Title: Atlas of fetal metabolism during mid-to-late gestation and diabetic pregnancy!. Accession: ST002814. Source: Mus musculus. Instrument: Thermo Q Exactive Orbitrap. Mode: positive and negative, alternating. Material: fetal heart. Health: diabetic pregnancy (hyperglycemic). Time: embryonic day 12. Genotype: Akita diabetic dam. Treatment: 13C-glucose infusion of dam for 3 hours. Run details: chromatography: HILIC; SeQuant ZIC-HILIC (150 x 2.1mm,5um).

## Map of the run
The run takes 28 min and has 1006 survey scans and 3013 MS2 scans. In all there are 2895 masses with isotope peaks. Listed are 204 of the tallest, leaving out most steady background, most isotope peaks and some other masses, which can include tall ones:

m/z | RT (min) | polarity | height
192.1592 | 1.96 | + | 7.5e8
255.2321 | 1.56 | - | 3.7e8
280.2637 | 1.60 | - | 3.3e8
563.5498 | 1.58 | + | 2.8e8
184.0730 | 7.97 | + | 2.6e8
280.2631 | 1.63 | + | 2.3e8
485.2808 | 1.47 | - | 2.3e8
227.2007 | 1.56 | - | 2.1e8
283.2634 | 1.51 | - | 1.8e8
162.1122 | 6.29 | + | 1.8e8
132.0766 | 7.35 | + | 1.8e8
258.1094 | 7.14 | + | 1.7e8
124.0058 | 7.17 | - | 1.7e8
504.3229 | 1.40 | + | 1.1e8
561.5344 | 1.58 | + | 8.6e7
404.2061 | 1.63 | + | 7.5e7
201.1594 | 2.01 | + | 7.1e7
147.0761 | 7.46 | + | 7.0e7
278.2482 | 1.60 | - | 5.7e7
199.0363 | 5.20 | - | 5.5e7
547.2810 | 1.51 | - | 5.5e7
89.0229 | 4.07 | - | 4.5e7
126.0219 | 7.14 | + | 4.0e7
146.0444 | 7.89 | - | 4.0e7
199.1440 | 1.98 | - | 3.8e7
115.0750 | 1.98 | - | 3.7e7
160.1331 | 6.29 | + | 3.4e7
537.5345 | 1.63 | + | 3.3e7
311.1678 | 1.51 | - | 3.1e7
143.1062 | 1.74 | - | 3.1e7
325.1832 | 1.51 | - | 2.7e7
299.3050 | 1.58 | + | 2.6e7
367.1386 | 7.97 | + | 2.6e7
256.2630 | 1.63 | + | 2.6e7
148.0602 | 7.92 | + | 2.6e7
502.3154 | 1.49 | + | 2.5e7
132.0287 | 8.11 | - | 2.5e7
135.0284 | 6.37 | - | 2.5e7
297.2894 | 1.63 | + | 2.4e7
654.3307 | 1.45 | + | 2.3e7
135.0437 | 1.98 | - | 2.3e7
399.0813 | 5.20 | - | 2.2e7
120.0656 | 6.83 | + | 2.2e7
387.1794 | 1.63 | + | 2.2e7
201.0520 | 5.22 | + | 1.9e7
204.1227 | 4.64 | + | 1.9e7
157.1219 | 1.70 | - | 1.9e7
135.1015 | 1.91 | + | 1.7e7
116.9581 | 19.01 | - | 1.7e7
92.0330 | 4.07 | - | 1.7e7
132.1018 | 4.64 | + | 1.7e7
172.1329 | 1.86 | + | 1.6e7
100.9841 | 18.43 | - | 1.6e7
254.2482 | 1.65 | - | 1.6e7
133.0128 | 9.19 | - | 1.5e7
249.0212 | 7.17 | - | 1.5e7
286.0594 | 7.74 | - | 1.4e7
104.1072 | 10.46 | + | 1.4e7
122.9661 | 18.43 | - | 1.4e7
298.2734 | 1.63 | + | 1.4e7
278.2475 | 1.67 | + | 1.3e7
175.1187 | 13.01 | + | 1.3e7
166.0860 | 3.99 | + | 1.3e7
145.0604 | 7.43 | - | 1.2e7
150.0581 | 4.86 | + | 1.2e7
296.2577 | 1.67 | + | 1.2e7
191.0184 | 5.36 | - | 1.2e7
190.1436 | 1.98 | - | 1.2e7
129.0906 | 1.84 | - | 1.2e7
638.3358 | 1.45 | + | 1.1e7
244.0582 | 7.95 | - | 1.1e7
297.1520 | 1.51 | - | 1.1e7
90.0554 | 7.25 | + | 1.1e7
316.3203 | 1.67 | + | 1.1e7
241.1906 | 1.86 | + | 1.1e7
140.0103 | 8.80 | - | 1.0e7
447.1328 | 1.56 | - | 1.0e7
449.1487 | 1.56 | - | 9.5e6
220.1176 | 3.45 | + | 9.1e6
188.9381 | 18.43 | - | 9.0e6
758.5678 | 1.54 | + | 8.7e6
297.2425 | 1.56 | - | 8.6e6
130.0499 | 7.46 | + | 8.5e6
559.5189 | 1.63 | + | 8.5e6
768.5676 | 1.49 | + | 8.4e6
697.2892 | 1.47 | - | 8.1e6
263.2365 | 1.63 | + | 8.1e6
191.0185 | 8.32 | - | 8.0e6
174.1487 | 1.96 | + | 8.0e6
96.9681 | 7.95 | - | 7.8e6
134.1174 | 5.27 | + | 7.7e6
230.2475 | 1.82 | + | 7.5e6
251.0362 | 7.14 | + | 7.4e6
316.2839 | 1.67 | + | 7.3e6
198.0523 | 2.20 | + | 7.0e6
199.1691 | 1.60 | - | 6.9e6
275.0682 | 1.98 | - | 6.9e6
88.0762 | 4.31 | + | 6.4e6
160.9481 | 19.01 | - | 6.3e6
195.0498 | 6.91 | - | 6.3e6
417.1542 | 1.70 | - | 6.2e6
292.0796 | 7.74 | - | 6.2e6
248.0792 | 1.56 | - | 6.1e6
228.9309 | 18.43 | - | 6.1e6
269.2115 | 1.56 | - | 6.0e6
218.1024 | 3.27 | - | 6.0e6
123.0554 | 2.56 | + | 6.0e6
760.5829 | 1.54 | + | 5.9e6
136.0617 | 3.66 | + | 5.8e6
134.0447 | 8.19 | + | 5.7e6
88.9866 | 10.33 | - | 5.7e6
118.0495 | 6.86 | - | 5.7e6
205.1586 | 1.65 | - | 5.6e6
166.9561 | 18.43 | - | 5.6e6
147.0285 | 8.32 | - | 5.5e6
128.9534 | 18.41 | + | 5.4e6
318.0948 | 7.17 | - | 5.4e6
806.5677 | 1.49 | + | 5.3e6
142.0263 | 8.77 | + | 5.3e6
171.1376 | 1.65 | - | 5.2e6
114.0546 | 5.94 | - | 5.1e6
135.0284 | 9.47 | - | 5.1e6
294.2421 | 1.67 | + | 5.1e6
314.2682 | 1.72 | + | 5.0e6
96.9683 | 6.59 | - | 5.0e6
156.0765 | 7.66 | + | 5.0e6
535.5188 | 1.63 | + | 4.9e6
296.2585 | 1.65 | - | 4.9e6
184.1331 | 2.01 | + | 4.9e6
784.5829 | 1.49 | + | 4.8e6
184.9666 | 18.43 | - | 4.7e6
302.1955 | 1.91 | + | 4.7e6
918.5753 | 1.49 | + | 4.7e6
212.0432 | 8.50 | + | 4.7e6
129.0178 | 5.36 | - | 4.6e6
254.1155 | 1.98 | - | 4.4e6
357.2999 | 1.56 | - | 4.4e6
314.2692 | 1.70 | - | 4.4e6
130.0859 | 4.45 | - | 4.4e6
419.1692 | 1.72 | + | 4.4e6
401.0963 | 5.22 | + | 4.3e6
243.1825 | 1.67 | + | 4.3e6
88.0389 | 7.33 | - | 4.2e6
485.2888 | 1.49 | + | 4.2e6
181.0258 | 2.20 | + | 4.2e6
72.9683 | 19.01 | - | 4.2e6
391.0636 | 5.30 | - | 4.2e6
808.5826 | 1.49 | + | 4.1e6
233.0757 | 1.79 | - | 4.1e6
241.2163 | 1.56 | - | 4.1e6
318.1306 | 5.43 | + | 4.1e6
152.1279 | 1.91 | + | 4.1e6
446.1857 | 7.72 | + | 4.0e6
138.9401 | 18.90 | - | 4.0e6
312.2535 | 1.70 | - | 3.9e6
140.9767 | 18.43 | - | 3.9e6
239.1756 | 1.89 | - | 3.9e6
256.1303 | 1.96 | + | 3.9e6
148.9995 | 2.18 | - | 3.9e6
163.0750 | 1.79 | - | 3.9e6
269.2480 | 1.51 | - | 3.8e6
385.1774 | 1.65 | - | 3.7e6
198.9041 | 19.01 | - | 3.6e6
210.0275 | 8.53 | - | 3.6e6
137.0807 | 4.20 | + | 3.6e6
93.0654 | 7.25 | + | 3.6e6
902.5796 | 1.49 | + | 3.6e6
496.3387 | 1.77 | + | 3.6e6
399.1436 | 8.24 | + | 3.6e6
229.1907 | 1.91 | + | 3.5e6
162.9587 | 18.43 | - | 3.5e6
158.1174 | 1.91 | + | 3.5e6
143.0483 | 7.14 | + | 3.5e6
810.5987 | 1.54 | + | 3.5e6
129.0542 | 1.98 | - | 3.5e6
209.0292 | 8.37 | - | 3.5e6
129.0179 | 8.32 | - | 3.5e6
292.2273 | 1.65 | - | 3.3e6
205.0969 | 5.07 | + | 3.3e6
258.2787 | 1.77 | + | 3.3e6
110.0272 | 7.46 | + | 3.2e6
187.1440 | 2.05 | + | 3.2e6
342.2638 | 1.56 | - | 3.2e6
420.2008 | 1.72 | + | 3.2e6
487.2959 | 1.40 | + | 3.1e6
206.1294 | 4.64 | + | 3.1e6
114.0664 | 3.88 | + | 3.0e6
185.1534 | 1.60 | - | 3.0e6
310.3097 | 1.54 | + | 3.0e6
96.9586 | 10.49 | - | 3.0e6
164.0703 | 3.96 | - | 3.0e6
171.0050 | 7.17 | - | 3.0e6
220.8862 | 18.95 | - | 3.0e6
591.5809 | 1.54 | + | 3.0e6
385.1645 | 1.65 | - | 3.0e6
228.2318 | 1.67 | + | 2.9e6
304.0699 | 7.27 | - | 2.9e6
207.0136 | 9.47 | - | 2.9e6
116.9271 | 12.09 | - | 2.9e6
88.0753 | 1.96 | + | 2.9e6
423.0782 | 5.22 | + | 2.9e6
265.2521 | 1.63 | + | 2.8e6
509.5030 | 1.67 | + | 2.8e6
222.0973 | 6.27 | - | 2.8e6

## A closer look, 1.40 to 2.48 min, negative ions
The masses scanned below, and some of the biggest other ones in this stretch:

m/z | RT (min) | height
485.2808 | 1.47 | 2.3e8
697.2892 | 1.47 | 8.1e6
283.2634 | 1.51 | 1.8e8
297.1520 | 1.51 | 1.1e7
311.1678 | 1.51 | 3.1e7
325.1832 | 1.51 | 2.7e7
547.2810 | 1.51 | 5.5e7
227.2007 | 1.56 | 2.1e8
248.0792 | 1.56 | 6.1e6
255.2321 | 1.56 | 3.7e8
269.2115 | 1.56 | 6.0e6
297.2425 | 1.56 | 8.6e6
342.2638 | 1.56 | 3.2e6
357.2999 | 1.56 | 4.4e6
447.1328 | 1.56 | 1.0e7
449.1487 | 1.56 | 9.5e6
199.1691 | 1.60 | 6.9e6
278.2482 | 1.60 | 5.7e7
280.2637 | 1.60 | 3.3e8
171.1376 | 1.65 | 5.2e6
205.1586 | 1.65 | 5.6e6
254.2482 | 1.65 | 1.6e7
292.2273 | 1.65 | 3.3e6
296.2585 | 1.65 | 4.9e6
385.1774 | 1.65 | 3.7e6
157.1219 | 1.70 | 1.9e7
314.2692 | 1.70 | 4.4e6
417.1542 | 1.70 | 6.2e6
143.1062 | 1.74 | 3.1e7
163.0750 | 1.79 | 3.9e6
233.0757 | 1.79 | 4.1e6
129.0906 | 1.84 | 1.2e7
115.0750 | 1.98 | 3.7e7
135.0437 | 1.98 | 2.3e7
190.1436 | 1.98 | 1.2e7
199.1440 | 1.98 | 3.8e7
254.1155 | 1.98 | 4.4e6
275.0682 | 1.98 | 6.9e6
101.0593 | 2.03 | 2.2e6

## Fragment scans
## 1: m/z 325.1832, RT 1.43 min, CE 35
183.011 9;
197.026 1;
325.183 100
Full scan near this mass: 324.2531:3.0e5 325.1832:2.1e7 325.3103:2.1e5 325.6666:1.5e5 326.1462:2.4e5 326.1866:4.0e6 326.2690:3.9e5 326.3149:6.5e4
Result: The ion is C18H29O3S-. A better scan would help confirm this.

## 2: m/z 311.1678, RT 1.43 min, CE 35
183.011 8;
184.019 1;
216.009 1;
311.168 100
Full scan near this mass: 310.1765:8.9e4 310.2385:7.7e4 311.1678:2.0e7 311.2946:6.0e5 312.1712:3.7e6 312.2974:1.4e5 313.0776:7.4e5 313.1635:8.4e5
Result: The ion is C17H27O3S-. A better scan would help confirm this.

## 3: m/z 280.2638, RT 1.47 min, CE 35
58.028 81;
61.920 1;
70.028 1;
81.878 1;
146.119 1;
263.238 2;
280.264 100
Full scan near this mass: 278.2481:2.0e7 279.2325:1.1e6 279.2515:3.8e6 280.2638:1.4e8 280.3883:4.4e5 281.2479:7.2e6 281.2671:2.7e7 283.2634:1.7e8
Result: The ion is C18H34NO-.

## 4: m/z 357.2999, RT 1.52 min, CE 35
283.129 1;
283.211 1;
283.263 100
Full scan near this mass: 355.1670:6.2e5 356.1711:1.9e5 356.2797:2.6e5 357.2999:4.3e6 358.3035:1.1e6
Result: The ion is C21H41O4-. A better scan would help confirm this.
Peak formulas, by exact mass:
283.263 = C18H35O2- (loss of C3H6O2)

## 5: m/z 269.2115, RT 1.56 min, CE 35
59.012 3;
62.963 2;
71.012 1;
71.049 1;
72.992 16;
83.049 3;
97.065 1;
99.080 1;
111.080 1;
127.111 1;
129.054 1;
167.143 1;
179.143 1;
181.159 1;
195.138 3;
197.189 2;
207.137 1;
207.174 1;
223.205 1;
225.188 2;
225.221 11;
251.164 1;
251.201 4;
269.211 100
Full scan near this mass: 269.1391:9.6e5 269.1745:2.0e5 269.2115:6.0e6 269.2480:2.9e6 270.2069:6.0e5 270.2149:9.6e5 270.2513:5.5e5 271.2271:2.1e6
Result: Ion formula probably C16H29O3-.

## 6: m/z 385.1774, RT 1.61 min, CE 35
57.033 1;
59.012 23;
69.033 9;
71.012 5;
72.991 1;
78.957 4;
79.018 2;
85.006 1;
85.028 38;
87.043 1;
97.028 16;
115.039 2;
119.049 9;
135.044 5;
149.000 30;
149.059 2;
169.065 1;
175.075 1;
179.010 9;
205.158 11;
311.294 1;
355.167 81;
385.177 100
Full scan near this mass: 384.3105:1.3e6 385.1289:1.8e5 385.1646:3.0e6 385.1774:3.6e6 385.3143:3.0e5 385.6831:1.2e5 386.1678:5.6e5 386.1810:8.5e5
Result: Likely metal adduct ion.

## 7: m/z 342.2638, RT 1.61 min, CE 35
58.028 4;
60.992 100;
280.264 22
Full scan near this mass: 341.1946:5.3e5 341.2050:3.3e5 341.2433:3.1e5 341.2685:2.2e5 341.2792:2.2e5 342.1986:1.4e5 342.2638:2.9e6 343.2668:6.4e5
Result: The ion is C19H36NO4-. This ion alone may not settle the call.

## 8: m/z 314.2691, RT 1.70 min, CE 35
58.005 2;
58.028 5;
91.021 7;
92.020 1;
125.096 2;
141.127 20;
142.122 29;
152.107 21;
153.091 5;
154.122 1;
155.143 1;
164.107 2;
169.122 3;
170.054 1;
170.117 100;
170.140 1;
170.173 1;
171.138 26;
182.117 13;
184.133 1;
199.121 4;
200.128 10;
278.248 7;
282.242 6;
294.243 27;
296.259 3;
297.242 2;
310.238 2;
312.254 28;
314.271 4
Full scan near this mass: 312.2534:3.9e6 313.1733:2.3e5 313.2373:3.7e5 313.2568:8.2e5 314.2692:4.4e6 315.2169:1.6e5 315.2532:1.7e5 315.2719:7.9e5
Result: The ion is C18H36NO3-.

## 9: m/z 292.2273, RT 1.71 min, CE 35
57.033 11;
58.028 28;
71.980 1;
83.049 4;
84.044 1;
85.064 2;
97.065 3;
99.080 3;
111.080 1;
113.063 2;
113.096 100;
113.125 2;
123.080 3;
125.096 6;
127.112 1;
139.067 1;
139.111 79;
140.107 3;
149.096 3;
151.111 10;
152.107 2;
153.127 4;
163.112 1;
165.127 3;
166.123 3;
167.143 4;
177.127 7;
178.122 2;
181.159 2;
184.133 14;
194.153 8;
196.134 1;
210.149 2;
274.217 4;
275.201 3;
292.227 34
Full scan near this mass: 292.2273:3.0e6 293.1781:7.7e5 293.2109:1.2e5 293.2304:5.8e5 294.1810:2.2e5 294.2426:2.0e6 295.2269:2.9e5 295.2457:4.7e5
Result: The ion is C18H30NO2-. Some main peaks are unassigned, so the spectrum may be mixed.

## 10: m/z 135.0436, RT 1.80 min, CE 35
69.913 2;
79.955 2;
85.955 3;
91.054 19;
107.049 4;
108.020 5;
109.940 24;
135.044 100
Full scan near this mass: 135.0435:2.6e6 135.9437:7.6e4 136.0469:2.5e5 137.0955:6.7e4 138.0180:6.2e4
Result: Neutral losses: CO to 107.049, CO2 to 91.054. Small ions: 108.020 C4H2N3O-.

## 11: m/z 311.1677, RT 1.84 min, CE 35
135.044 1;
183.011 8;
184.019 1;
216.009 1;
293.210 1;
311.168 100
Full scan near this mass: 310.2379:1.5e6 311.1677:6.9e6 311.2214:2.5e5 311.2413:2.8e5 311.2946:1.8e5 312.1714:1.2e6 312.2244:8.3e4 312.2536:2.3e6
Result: Ion formula probably C17H27O3S-.

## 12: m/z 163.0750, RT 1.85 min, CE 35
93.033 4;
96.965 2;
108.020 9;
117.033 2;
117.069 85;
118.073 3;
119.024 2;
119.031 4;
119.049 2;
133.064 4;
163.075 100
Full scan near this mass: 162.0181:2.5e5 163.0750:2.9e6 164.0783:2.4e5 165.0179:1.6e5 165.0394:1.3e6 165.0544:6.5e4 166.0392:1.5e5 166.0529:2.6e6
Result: Neutral losses: CH2O2 to 117.069. Small ions: 108.020 C4H2N3O-.

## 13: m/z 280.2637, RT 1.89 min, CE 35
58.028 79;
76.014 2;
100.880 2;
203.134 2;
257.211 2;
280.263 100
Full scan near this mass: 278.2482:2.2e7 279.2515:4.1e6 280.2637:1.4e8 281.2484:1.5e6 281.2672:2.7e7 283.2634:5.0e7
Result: Ion formula probably C18H34NO-.

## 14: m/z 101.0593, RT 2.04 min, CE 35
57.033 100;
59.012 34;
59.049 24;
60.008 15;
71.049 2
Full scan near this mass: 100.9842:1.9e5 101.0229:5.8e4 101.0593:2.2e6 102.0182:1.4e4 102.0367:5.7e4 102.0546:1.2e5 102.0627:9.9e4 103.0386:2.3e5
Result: Neutral losses: C2H2O to 59.049, C3H6 to 59.012.

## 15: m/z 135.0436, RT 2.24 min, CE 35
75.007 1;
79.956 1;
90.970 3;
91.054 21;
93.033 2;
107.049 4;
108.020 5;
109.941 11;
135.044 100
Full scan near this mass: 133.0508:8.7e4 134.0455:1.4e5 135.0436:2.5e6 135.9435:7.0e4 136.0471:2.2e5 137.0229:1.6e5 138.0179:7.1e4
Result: Neutral losses: CO to 107.049, CO2 to 91.054. Small ions: 108.020 C4H2N3O-.

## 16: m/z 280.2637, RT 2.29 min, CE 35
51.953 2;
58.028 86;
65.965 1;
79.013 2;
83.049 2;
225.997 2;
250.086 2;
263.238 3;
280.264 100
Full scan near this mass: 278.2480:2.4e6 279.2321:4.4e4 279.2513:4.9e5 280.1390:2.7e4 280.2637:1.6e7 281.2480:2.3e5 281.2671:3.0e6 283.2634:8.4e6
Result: Ion formula probably C18H34NO-.

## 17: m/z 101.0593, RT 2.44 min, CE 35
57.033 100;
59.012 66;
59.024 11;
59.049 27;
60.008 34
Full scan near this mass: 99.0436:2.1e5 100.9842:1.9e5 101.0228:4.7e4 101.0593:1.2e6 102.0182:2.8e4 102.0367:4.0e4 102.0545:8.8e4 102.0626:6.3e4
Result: Neutral losses: C2H2O to 59.049, C3H6 to 59.012.

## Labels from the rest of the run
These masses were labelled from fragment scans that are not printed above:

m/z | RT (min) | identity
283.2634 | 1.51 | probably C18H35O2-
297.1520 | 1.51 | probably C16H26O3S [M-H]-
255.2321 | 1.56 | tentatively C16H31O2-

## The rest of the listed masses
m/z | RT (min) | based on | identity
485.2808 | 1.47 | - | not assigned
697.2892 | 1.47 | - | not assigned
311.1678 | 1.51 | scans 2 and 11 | probably C17H27O3S-
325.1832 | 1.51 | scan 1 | probably C18H29O3S-
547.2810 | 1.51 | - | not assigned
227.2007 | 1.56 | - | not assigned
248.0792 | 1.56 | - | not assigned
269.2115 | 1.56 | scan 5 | tentatively C16H29O3-
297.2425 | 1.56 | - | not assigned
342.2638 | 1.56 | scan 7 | probably C19H36NO4-
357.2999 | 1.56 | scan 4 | probably C21H41O4-
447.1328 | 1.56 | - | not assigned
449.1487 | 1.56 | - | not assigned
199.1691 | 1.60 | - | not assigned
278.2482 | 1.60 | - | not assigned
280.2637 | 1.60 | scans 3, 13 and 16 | probably C18H34NO-
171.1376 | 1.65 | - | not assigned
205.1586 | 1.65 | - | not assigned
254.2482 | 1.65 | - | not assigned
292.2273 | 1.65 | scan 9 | probably C18H30NO2- (the spectrum may be mixed)
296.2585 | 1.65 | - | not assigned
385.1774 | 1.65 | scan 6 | probably a metal adduct ion
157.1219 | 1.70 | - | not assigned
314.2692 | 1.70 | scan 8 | probably C18H36NO3-
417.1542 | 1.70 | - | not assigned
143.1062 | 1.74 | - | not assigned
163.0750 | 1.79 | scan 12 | not assigned
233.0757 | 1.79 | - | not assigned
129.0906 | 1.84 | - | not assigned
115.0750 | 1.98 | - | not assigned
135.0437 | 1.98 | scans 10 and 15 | not assigned
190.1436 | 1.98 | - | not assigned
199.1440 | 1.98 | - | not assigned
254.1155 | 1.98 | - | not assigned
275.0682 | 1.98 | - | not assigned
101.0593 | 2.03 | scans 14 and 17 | not assigned